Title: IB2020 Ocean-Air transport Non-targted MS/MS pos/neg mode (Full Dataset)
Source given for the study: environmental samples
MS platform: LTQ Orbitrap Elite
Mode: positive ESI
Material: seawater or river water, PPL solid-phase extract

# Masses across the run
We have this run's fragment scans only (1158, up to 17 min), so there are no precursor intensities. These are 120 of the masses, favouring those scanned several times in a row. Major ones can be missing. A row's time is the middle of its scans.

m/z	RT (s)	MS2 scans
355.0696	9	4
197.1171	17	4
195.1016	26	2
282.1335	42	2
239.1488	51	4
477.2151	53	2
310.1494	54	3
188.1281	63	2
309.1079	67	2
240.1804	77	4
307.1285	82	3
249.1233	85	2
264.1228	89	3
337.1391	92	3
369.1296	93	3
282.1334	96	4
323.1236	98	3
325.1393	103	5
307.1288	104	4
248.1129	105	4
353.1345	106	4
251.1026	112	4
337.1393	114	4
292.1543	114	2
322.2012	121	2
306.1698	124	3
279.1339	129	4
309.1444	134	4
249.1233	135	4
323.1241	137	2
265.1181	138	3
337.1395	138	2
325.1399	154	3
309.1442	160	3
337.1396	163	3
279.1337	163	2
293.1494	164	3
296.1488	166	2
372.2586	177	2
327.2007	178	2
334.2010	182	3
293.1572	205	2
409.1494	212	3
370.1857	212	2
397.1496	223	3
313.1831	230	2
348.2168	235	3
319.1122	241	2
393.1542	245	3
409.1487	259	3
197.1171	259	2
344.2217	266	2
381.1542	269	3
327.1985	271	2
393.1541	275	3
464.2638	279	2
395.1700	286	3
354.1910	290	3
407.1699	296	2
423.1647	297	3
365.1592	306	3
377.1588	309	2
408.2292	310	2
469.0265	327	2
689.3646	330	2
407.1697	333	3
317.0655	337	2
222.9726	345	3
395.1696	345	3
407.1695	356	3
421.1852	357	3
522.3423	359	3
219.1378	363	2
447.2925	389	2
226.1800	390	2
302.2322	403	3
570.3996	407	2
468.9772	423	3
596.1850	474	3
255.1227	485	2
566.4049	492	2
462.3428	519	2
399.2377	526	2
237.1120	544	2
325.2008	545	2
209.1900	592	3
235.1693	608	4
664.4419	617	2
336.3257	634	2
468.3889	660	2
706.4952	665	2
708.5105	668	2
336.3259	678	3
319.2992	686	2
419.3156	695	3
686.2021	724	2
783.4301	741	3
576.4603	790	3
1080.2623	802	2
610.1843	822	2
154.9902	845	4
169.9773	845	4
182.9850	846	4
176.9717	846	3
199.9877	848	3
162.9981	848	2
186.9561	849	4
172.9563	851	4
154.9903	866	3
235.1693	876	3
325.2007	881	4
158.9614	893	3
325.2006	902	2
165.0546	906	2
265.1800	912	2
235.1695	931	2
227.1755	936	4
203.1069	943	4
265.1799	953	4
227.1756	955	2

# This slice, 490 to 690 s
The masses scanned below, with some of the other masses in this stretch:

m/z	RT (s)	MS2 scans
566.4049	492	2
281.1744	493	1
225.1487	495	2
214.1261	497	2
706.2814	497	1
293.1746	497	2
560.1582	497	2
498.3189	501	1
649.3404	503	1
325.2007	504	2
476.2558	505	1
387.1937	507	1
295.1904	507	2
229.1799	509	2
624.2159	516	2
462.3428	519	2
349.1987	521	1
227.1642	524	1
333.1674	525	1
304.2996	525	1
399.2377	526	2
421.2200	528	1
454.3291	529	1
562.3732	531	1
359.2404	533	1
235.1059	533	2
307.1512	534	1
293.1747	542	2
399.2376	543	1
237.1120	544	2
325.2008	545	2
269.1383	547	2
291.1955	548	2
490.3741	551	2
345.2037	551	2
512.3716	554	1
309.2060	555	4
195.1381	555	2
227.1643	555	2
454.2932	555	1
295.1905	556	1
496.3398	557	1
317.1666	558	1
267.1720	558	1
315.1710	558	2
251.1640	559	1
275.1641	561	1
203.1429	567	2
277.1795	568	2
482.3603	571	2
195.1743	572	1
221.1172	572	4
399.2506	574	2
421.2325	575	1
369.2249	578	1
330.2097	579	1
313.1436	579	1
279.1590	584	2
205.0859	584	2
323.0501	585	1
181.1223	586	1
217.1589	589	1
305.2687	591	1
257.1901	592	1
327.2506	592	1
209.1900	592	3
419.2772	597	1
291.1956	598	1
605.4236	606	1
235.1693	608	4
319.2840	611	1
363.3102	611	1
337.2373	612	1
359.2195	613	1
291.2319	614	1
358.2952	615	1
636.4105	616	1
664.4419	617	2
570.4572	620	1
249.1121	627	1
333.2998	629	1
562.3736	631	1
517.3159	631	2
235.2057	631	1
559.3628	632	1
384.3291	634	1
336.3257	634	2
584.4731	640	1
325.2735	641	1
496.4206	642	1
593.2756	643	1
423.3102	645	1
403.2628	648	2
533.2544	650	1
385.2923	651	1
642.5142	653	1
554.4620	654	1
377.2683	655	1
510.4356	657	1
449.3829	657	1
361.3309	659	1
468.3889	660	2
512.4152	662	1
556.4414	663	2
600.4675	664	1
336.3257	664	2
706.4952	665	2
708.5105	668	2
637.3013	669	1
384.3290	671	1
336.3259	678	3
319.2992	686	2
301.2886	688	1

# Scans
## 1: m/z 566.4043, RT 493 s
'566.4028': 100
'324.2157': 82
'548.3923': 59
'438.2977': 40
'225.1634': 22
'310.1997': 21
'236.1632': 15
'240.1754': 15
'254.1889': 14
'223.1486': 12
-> Best ion formula, uncertain: C32H56NO7+.
Fragment ions: m/z 225.1634 C17H21+ | m/z 236.1632 C14H22NO2+ | m/z 254.1889 C18H24N+ | m/z 310.1997 C17H28NO4+ | m/z 324.2157 C18H30NO4+ | m/z 548.3923 C32H54NO6+ (H2O lost) | m/z 566.4028 C32H56NO7+ (precursor)

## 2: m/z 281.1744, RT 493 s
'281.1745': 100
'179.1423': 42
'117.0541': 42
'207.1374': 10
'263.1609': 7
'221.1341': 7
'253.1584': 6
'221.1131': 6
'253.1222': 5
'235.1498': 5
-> Best ion formula, uncertain: C16H25O4+. This ion alone may not settle the call.
Fragment ions: m/z 117.0541 C5H9O3+ | m/z 179.1423 C12H19O+ | m/z 207.1374 C13H19O2+ (C3H6O2 lost) | m/z 281.1745 C16H25O4+ (precursor)

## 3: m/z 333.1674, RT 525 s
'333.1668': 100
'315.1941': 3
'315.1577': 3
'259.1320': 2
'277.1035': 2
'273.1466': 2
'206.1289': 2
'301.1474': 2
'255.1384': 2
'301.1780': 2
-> Probably not a sample metabolite as such: calcium adduct ion, CaC17H29N2S+.

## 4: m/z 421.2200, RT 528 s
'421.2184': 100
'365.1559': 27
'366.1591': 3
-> Best ion formula, uncertain: C21H34NaO7+.
Fragment ions: m/z 365.1559 C17H26NaO7+ (C4H8 lost) | m/z 421.2184 C21H34NaO7+ (precursor)

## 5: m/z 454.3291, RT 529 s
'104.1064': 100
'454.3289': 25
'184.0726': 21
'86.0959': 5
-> Probably LPC O-14:0, C22H48NO6P, as [M+H]+.
Fragment ions: m/z 86.0959 C5H12N+ | m/z 104.1064 C5H14NO+ | m/z 184.0726 C5H15NO4P+ | m/z 454.3289 C22H49NO6P+ (precursor)

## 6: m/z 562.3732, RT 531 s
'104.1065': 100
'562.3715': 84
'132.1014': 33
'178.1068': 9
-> Tentatively LDGCC 22:6, CCC=CCC=CCC=CCC=CCC=CCC=CCCC(=O)OCC(O)COC(OCC[N+](C)(C)C)C(=O)[O-] or a related isomer (C32H51NO7, [M+H]+).
Fragment ions: m/z 104.1065 C5H14NO+ | m/z 132.1014 C6H14NO2+ | m/z 178.1068 C7H16NO4+ | m/z 562.3715 C32H52NO7+ (precursor)

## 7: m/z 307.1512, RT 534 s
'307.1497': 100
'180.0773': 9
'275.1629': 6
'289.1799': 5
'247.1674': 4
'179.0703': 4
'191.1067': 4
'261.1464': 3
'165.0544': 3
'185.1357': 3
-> Best ion formula, uncertain: C15H24NaO5+. A better scan would help confirm this.
Fragment ions: m/z 165.0544 C9H9O3+ | m/z 179.0703 C10H11O3+ | m/z 180.0773 C10H12O3+• | m/z 191.1067 C12H15O2+ | m/z 307.1497 C15H24NaO5+ (precursor)

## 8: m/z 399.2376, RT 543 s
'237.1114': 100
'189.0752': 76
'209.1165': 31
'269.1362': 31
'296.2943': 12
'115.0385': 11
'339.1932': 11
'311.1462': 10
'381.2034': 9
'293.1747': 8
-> Likely formula C21H34O7 ([M+H]+, ion C21H35O7+).
Fragment ions: m/z 115.0385 C5H7O3+ | m/z 189.0752 C8H13O5+ | m/z 209.1165 C12H17O3+ | m/z 237.1114 C13H17O4+ | m/z 269.1362 C14H21O5+

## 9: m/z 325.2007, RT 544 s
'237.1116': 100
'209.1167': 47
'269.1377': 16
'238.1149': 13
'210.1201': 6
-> Likely formula C18H28O5 ([M+H]+, ion C18H29O5+).
Fragment ions: m/z 209.1167 C12H17O3+ | m/z 237.1116 C13H17O4+ (C5H12O lost) | m/z 269.1377 C14H21O5+ (C4H8 lost)

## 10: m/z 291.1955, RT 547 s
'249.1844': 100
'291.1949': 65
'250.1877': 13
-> Likely formula C18H26O3 ([M+H]+, ion C18H27O3+).
Fragment ions: m/z 249.1844 C16H25O2+ (C2H2O lost) | m/z 291.1949 C18H27O3+ (precursor)
Possible structures for C18H26O3 [M+H]+ (probability): Octinoxate, CCCCC(CC)COC(=O)C=Cc1ccc(OC)cc1, p=0.49 | COc1cc(C)c(OC(C)=O)c2c1C(C)CCC2C(C)C, p=0.06 | something else, p=0.45

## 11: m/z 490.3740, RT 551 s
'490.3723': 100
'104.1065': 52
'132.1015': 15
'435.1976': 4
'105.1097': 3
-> Likely LDGCC 16:0, CCCCCCCCCCCCCCCC(=O)OCC(O)COC(OCC[N+](C)(C)C)C(=O)[O-] or a close isomer (C26H51NO7, [M+H]+).
Fragment ions: m/z 104.1065 C5H14NO+ | m/z 132.1015 C6H14NO2+ | m/z 490.3723 C26H52NO7+ (precursor)

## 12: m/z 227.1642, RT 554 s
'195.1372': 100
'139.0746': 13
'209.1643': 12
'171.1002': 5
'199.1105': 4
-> Likely formula C13H22O3 ([M+H]+, ion C13H23O3+).
Fragment ions: m/z 139.0746 C8H11O2+ (C5H12O lost) | m/z 171.1002 C9H15O3+ (C4H8 lost) | m/z 195.1372 C12H19O2+ (CH4O lost)

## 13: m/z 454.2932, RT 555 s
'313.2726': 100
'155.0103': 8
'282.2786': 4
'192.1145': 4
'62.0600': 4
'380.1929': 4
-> lysophosphatidylethanolamine; LPE 16:0; C21H44NO7P; [M+H]+.
Fragment ions: m/z 62.0600 C2H8NO+ | m/z 155.0103 C3H8O5P+ | m/z 282.2786 C18H36NO+ | m/z 313.2726 C19H37O3+

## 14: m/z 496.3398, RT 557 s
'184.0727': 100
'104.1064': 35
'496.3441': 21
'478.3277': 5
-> Level 3: LPC 16:0 | C24H50NO7P | [M+H]+.
Fragment ions: m/z 104.1064 C5H14NO+ | m/z 184.0727 C5H15NO4P+ | m/z 478.3277 C24H49NO6P+ (H2O lost)

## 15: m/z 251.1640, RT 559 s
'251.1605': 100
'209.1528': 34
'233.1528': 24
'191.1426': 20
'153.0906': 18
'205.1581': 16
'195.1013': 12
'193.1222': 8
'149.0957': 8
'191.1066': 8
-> Neutral losses: H2O to 233.1528, C2H2O to 209.1528, CH2O2 to 205.1581, C2H4O2 to 191.1426. Candidate ion formulas, none certain: C15H23O3+, score 0.96. If right, neutral C15H22O3, [M+H]+. Assuming C15H23O3+: assigned ions: 233.1528 C15H21O2+, 209.1528 C13H21O2+, 205.1581 C14H21O+, 195.1013 C11H15O3+, 193.1222 C12H17O2+, 191.1426 C13H19O+, 191.1066 C12H15O2+, 153.0906 C9H13O2+, 149.0957 C10H13O+.

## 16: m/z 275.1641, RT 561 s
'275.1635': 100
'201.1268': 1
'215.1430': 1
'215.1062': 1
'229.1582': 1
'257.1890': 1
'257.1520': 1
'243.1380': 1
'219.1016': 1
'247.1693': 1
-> Composition C17H23O3+; not identified further.
Fragment ions: m/z 201.1268 C14H17O+ (C3H6O2 lost) | m/z 215.1062 C14H15O2+ (C3H8O lost) | m/z 215.1430 C15H19O+ (C2H4O2 lost) | m/z 229.1582 C16H21O+ (CH2O2 lost) | m/z 257.1520 C17H21O2+ (H2O lost) | m/z 275.1635 C17H23O3+ (precursor)
Possible structures for C17H22O3 [M+H]+ (probability): Podocarpic acid, CC1(C(=O)O)CCCC2(C)c3cc(O)ccc3CCC12, p=0.15 | something else, p=0.85

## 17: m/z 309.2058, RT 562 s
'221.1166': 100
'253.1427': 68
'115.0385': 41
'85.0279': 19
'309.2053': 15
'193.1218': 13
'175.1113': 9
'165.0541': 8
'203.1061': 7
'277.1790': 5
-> Composition C18H29O4+; not identified further.
Fragment ions: m/z 85.0279 C4H5O2+ | m/z 115.0385 C5H7O3+ | m/z 165.0541 C9H9O3+ | m/z 175.1113 C12H15O+ | m/z 193.1218 C12H17O2+ | m/z 221.1166 C13H17O3+ (C5H12O lost) | m/z 253.1427 C14H21O4+ (C4H8 lost) | m/z 277.1790 C17H25O3+ (CH4O lost) | m/z 309.2053 C18H29O4+ (precursor)

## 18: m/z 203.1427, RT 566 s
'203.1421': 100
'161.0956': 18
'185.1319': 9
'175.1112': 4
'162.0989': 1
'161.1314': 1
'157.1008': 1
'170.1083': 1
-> Composition C14H19O+; not identified further.
Fragment ions: m/z 157.1008 C12H13+ (C2H6O lost) | m/z 161.0956 C11H13O+ (C3H6 lost) | m/z 161.1314 C12H17+ (C2H2O lost) | m/z 175.1112 C12H15O+ (C2H4 lost) | m/z 185.1319 C14H17+ (H2O lost) | m/z 203.1421 C14H19O+ (precursor)

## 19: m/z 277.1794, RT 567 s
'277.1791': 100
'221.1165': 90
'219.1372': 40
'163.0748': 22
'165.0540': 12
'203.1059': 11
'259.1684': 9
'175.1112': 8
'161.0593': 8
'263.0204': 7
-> Composition C17H25O3+; not identified further.
Fragment ions: m/z 161.0593 C10H9O2+ | m/z 163.0748 C10H11O2+ | m/z 165.0540 C9H9O3+ | m/z 175.1112 C12H15O+ | m/z 203.1059 C13H15O2+ (C4H10O lost) | m/z 219.1372 C14H19O2+ (C3H6O lost) | m/z 221.1165 C13H17O3+ (C4H8 lost) | m/z 259.1684 C17H23O2+ (H2O lost) | m/z 277.1791 C17H25O3+ (precursor)

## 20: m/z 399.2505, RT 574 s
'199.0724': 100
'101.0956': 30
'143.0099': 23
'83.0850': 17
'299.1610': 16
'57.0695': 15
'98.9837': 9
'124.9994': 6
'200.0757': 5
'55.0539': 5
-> Neutral formula C18H39O7P ([M+H]+); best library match Tri(butoxyethyl)phosphate, SMILES CCCCOCCOP(=O)(OCCOCCCC)OCCOCCCC.
Fragment ions: m/z 57.0695 C4H9+ | m/z 83.0850 C6H11+ | m/z 98.9837 H4O4P+ | m/z 101.0956 C6H13O+ | m/z 124.9994 C2H6O4P+ | m/z 143.0099 C2H8O5P+ | m/z 199.0724 C6H16O5P+ | m/z 299.1610 C12H28O6P+

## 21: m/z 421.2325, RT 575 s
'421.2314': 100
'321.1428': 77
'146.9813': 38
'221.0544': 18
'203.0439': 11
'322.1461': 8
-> Elutes with scan 20, and together they fit one molecule, C18H39O7P, as [M+H]+ there and [M+Na]+ here. So this ion is probably C18H39NaO7P+.
Fragment ions: m/z 146.9813 C2H5NaO4P+ | m/z 203.0439 C6H13NaO4P+ | m/z 221.0544 C6H15NaO5P+ | m/z 321.1428 C12H27NaO6P+ | m/z 421.2314 C18H39NaO7P+ (precursor)
Possible structures for C18H39O7P [M+Na]+ (probability): Tri(butoxyethyl)phosphate, CCCCOCCOP(=O)(OCCOCCCC)OCCOCCCC, p=0.17 | something else, p=0.83

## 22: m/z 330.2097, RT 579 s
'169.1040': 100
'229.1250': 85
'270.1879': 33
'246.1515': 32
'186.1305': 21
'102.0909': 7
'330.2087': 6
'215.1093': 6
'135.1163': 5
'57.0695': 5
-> Likely formula C17H31NO3S ([M+H]+, ion C17H32NO3S+). Likely class: Carboxylic acids and derivatives.
Fragment ions: m/z 57.0695 C4H9+ | m/z 102.0909 C5H12NO+ | m/z 135.1163 C10H15+ | m/z 169.1040 C10H17S+ | m/z 186.1305 C10H20NS+ | m/z 215.1093 C11H19O2S+ | m/z 229.1250 C12H21O2S+ | m/z 246.1515 C12H24NO2S+ (C5H8O lost) | m/z 270.1879 C15H28NOS+ (C2H4O2 lost) | m/z 330.2087 C17H32NO3S+ (precursor)

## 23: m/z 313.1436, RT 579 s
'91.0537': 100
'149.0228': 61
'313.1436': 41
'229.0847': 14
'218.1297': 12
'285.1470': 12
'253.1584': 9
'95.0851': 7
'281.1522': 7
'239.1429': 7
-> Composition C19H21O4+; not identified further.
Fragment ions: m/z 91.0537 C7H7+ | m/z 95.0851 C7H11+ | m/z 149.0228 C8H5O3+ | m/z 218.1297 C14H18O2+• | m/z 229.0847 C14H13O3+ (C5H8O lost) | m/z 239.1429 C17H19O+ (C2H2O3 lost) | m/z 285.1470 C18H21O3+ (CO lost) | m/z 313.1436 C19H21O4+ (precursor)

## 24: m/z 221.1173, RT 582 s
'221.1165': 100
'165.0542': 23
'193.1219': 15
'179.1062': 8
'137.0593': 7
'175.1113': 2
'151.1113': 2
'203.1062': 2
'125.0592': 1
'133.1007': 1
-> Composition C13H17O3+; not identified further.
Fragment ions: m/z 125.0592 C7H9O2+ (C6H8O lost) | m/z 133.1007 C10H13+ (C3H4O3 lost) | m/z 137.0593 C8H9O2+ (C5H8O lost) | m/z 151.1113 C10H15O+ (C3H2O2 lost) | m/z 165.0542 C9H9O3+ (C4H8 lost) | m/z 175.1113 C12H15O+ (CH2O2 lost) | m/z 179.1062 C11H15O2+ (C2H2O lost) | m/z 193.1219 C12H17O2+ (CO lost) | m/z 203.1062 C13H15O2+ (H2O lost) | m/z 221.1165 C13H17O3+ (precursor)

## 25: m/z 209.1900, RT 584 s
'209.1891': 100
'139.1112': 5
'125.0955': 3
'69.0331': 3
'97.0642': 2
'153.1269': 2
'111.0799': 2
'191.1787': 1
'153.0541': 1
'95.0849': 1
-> Likely formula C14H24O ([M+H]+, ion C14H25O+).
Fragment ions: m/z 69.0331 C4H5O+ | m/z 95.0849 C7H11+ | m/z 97.0642 C6H9O+ | m/z 111.0799 C7H11O+ (C7H14 lost) | m/z 125.0955 C8H13O+ (C6H12 lost) | m/z 139.1112 C9H15O+ (C5H10 lost) | m/z 153.1269 C10H17O+ (C4H8 lost) | m/z 191.1787 C14H23+ (H2O lost) | m/z 209.1891 C14H25O+ (precursor)

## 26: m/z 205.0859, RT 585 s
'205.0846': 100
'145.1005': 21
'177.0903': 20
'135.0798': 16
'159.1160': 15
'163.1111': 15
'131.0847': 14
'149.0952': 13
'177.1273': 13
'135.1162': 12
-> Composition C12H13O3+; not identified further. Possibly formed in the source.
Fragment ions: m/z 131.0847 C10H11+ (C2H2O3 lost) | m/z 135.0798 C9H11O+ (C3H2O2 lost) | m/z 149.0952 C10H13O+ (C2O2 lost) | m/z 177.0903 C11H13O2+ (CO lost) | m/z 205.0846 C12H13O3+ (precursor)

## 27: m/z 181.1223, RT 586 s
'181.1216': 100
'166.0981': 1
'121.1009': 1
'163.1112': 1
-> Likely formula C11H16O2 ([M+H]+, ion C11H17O2+).
Fragment ions: m/z 121.1009 C9H13+ (C2H4O2 lost) | m/z 163.1112 C11H15O+ (H2O lost) | m/z 166.0981 C10H14O2+• | m/z 181.1216 C11H17O2+ (precursor)
Possible structures for C11H16O2 [M+H]+ (probability): Dihydroactinidiolide, CC1(C)CCCC2(C)OC(=O)C=C12, p=0.37 | something else, p=0.63

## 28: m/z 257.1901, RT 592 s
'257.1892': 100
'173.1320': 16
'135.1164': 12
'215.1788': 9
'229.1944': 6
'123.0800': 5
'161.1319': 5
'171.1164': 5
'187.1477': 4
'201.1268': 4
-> Composition C18H25O+; not identified further.
Fragment ions: m/z 123.0800 C8H11O+ | m/z 135.1164 C10H15+ | m/z 161.1319 C12H17+ (C6H8O lost) | m/z 171.1164 C13H15+ (C5H10O lost) | m/z 173.1320 C13H17+ (C5H8O lost) | m/z 187.1477 C14H19+ (C4H6O lost) | m/z 201.1268 C14H17O+ (C4H8 lost) | m/z 215.1788 C16H23+ (C2H2O lost) | m/z 229.1944 C17H25+ (CO lost) | m/z 257.1892 C18H25O+ (precursor)

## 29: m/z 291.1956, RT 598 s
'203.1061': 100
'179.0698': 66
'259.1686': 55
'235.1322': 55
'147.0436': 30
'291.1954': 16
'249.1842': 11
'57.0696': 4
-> Composition C18H27O3+; not identified further.
Fragment ions: m/z 57.0696 C4H9+ | m/z 147.0436 C9H7O2+ | m/z 179.0698 C10H11O3+ | m/z 203.1061 C13H15O2+ (C5H12O lost) | m/z 235.1322 C14H19O3+ (C4H8 lost) | m/z 249.1842 C16H25O2+ (C2H2O lost) | m/z 259.1686 C17H23O2+ (CH4O lost) | m/z 291.1954 C18H27O3+ (precursor)

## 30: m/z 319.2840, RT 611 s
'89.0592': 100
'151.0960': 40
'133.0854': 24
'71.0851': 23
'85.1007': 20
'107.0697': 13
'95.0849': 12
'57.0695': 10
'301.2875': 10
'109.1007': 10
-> Formula C18H38O4, ion [M+H]+. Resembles Triethylene Glycol Monododecyl Ether (CCCCCCCCCCCCOCCOCCOCCO) but not peak for peak; possibly an isomer. Chain, branch and double-bond positions are not determined.
Fragment ions: m/z 57.0695 C4H9+ | m/z 71.0851 C5H11+ | m/z 85.1007 C6H13+ | m/z 107.0697 C4H11O3+ | m/z 151.0960 C6H15O4+

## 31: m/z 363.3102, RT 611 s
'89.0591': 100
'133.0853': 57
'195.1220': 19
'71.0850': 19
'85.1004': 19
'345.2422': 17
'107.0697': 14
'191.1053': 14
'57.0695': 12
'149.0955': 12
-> Level 3: C20H42O5 | [M+H]+ | 3,6,9,12-Tetraoxatetracosan-1-ol or isomer | CCCCCCCCCCCCOCCOCCOCCOCCO Chain isomers are possible.
Fragment ions: m/z 57.0695 C4H9+ | m/z 71.0850 C5H11+ | m/z 85.1004 C6H13+ | m/z 107.0697 C4H11O3+ | m/z 195.1220 C8H19O5+

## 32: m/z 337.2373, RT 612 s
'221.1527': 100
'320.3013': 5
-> Likely formula C20H32O4 ([M+H]+, ion C20H33O4+).
Fragment ions: m/z 221.1527 C14H21O2+

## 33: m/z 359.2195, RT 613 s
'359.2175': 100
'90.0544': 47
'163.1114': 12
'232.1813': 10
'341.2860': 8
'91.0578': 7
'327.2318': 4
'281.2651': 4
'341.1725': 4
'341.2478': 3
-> Appears at about the same time as scan 32, and together they fit one molecule, C20H32O4, as [M+H]+ there and [M+Na]+ here. So this ion is probably C20H32NaO4+.

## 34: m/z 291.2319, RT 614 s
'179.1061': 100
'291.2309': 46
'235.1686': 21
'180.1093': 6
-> Composition C19H31O2+; not identified further.
Fragment ions: m/z 179.1061 C11H15O2+ | m/z 235.1686 C15H23O2+ (C4H8 lost) | m/z 291.2309 C19H31O2+ (precursor)

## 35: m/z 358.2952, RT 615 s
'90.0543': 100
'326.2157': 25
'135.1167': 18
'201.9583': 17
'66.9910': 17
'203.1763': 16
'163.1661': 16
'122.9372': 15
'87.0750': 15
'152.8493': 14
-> Best ion formula, uncertain: C20H40NO4+.

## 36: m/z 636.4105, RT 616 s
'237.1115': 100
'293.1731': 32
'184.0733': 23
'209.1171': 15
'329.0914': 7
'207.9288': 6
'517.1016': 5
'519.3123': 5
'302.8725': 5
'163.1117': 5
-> Likely formula C35H54O9 ([M+NH4]+, ion C35H58NO9+). This ion alone may not settle the call.
Fragment ions: m/z 163.1117 C11H15O+ | m/z 209.1171 C12H17O3+ | m/z 237.1115 C13H17O4+ | m/z 293.1731 C17H25O4+

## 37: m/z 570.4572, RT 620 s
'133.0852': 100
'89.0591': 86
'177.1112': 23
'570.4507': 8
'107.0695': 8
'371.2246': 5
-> Likely formula C29H60O9 ([M+NH4]+, ion C29H64NO9+).
Fragment ions: m/z 89.0591 C4H9O2+ | m/z 107.0695 C4H11O3+ | m/z 133.0852 C6H13O3+ | m/z 177.1112 C8H17O4+ | m/z 570.4507 C29H64NO9+ (precursor)
Possible structures for C29H60O9 [M+NH4]+ (probability): CCCCCCCCCCCC(C)OCCOCCOCCOCCOCCOCCOCCOCCO, p=0.26 | CCCCCCCCCCCCCOCCOCCOCCOCCOCCOCCOCCOCCO, p=0.14 | CCCCCCCCCCC(CC)OCCOCCOCCOCCOCCOCCOCCOCCO (in silico), p=0.04 | CCCCCCC(CCCCCC)OCCOCCOCCOCCOCCOCCOCCOCCO (in silico), p=0.03 | something else, p=0.53

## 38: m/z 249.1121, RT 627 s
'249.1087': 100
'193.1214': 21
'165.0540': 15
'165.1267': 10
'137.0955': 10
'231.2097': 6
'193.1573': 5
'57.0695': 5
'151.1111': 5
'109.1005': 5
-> Composition C14H17O4+; not identified further.
Fragment ions: m/z 57.0695 C4H9+ | m/z 109.1005 C8H13+ | m/z 137.0955 C9H13O+ | m/z 151.1111 C10H15O+ (C4H2O3 lost) | m/z 165.0540 C9H9O3+ (C5H8O lost) | m/z 165.1267 C11H17O+ (C3O3 lost) | m/z 193.1214 C12H17O2+ (C2O2 lost) | m/z 249.1087 C14H17O4+ (precursor)

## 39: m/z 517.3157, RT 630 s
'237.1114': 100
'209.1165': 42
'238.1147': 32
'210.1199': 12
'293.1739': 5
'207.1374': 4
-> Composition C30H45O7+; not identified further.
Fragment ions: m/z 207.1374 C13H19O2+ | m/z 209.1165 C12H17O3+ | m/z 237.1114 C13H17O4+ | m/z 293.1739 C17H25O4+

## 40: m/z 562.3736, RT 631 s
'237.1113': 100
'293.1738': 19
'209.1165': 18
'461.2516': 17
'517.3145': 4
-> Candidate ion formulas, none certain: C32H52NO7+, score 0.84. Assuming C32H52NO7+: fragments: 517.3145 C30H45O7+, 461.2516 C26H37O7+, 293.1738 C17H25O4+, 237.1113 C13H17O4+, 209.1165 C12H17O3+.

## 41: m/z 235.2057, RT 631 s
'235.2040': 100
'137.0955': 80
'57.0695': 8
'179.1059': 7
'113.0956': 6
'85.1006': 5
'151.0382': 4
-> Composition C16H27O+; not identified further.
Fragment ions: m/z 57.0695 C4H9+ | m/z 85.1006 C6H13+ | m/z 113.0956 C7H13O+ | m/z 137.0955 C9H13O+ (C7H14 lost) | m/z 235.2040 C16H27O+ (precursor)

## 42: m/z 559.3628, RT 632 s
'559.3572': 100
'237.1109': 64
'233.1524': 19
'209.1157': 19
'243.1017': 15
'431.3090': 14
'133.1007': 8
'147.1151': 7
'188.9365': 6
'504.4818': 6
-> Small ions: 133.1007 C10H13+.

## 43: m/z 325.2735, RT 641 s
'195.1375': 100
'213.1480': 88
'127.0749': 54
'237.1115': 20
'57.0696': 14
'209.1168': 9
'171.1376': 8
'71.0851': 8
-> Composition C20H37O3+; not identified further.
Fragment ions: m/z 57.0696 C4H9+ | m/z 71.0851 C5H11+ | m/z 127.0749 C7H11O2+ | m/z 171.1376 C10H19O2+ | m/z 195.1375 C12H19O2+ | m/z 213.1480 C12H21O3+

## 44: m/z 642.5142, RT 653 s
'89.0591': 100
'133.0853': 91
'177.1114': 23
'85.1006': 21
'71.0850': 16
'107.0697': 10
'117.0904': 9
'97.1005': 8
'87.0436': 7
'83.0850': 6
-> Likely formula C33H68O10 ([M+NH4]+, ion C33H72NO10+).
Fragment ions: m/z 71.0850 C5H11+ | m/z 83.0850 C6H11+ | m/z 85.1006 C6H13+ | m/z 87.0436 C4H7O2+ | m/z 89.0591 C4H9O2+ | m/z 97.1005 C7H13+ | m/z 107.0697 C4H11O3+ | m/z 117.0904 C6H13O2+ | m/z 133.0853 C6H13O3+ | m/z 177.1114 C8H17O4+

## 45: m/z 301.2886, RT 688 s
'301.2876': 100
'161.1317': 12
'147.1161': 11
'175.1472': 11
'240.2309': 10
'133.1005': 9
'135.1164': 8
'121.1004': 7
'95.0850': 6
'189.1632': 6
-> Composition C22H37+; not identified further.
Fragment ions: m/z 95.0850 C7H11+ | m/z 121.1004 C9H13+ | m/z 133.1005 C10H13+ | m/z 135.1164 C10H15+ | m/z 147.1161 C11H15+ | m/z 161.1317 C12H17+ | m/z 175.1472 C13H19+ | m/z 189.1632 C14H21+ | m/z 301.2876 C22H37+ (precursor)

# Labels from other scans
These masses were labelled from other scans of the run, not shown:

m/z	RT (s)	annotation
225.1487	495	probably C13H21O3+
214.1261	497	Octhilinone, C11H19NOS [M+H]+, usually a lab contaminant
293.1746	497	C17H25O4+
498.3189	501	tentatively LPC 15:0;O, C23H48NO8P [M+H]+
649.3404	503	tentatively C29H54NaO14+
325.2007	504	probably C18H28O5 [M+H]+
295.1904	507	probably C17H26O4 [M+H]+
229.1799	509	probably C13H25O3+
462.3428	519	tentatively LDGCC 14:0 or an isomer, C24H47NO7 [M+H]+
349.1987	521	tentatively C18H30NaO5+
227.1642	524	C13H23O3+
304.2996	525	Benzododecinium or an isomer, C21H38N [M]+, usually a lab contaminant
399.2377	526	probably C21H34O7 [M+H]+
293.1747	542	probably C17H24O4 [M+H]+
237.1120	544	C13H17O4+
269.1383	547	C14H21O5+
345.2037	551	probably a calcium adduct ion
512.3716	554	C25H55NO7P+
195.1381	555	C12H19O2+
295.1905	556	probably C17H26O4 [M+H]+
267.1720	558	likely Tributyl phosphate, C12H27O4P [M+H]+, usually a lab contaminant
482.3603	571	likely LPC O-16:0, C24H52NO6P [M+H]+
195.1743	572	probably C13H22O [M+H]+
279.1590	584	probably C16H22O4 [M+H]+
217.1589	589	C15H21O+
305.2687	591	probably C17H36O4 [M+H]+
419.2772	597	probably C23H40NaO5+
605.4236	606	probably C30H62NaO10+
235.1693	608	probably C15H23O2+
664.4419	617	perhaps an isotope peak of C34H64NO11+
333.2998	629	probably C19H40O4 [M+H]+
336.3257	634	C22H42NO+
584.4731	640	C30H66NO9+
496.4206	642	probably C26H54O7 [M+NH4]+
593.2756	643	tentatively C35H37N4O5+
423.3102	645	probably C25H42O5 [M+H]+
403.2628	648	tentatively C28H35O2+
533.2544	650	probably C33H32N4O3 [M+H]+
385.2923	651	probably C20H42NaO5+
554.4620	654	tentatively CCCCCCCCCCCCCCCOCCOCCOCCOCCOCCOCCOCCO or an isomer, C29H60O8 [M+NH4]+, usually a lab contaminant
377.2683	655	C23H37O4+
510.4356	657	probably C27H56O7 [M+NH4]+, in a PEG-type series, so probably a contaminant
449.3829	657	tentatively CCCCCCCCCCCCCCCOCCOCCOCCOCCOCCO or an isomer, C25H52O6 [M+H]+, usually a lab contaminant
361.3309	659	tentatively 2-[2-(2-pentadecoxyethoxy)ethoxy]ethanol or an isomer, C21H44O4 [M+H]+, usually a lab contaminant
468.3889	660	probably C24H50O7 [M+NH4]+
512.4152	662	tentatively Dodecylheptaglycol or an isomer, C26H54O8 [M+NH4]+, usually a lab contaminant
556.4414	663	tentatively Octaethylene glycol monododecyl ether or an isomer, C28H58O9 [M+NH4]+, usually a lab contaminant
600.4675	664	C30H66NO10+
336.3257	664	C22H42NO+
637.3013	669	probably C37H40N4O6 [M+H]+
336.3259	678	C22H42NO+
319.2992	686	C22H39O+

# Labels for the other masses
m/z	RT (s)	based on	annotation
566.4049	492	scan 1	tentatively C32H56NO7+
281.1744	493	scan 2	tentatively C16H25O4+
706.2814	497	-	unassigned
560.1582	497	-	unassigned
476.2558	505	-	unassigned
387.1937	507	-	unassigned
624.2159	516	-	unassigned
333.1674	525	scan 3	probably a calcium adduct ion
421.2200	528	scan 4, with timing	probably [M+Na]+ of the molecule that gives 399.2377 (C21H34O7)
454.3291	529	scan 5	likely LPC O-14:0, C22H48NO6P [M+H]+
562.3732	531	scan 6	tentatively LDGCC 22:6 or an isomer, C32H51NO7 [M+H]+
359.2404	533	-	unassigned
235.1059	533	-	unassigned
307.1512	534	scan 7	tentatively C15H24NaO5+
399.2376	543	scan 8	probably C21H34O7 [M+H]+
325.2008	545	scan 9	probably C18H28O5 [M+H]+
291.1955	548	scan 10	probably C18H26O3 [M+H]+
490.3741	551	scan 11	likely LDGCC 16:0 or an isomer, C26H51NO7 [M+H]+
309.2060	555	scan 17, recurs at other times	C18H29O4+ (perhaps background, or a peak's tail)
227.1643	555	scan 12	probably C13H22O3 [M+H]+
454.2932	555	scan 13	LPE 16:0, C21H44NO7P [M+H]+
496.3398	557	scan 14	LPC 16:0, C24H50NO7P [M+H]+
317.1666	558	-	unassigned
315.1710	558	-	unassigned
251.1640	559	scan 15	unassigned
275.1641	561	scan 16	C17H23O3+
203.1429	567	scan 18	C14H19O+
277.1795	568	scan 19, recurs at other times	C17H25O3+ (perhaps background, or a peak's tail)
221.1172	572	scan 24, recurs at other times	C13H17O3+ (perhaps background, or a peak's tail)
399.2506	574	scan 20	putatively Tri(butoxyethyl)phosphate, C18H39O7P [M+H]+, usually a lab contaminant
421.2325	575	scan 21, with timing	probably [M+Na]+ of the molecule that gives 399.2506 (putatively Tri(butoxyethyl)phosphate), usually a lab contaminant
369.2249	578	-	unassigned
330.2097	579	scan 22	probably C17H31NO3S [M+H]+
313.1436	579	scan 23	C19H21O4+
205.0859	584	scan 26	C12H13O3+
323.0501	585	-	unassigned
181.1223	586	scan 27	probably C11H16O2 [M+H]+
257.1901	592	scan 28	C18H25O+
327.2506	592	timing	probably [M+Na]+ of the molecule that gives 305.2687 (C17H36O4)
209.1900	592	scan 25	probably C14H24O [M+H]+
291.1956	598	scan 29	C18H27O3+
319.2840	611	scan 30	tentatively Triethylene Glycol Monododecyl Ether or an isomer, C18H38O4 [M+H]+, usually a lab contaminant
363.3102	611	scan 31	tentatively 3,6,9,12-Tetraoxatetracosan-1-ol or an isomer, C20H42O5 [M+H]+, usually a lab contaminant
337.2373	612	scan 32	probably C20H32O4 [M+H]+
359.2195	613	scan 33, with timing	probably [M+Na]+ of the molecule that gives 337.2373 (C20H32O4)
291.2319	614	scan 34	C19H31O2+
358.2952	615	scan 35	tentatively C20H40NO4+
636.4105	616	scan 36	probably C35H54O9 [M+NH4]+
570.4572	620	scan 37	probably C29H60O9 [M+NH4]+
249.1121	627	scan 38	C14H17O4+
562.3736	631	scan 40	unassigned
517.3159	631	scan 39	C30H45O7+
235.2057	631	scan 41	C16H27O+
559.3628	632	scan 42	unassigned
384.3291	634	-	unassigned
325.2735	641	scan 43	C20H37O3+
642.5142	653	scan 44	probably C33H68O10 [M+NH4]+, in a PEG-type series, so probably a contaminant
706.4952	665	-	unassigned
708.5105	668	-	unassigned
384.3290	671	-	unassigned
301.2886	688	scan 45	C22H37+

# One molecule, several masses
- At 526 s, 2 masses probably come from one molecule, C21H34O7: 399.2377 [M+H]+ and 421.2200 [M+Na]+.
- At 574 s, 2 masses probably come from one molecule, putatively Tri(butoxyethyl)phosphate (C18H39O7P), usually a lab contaminant: 399.2506 [M+H]+ and 421.2325 [M+Na]+.
- At 591 s, 2 masses probably come from one molecule, C17H36O4: 305.2687 [M+H]+ and 327.2506 [M+Na]+.
- At 612 s, 2 masses probably come from one molecule, C20H32O4: 337.2373 [M+H]+ and 359.2195 [M+Na]+.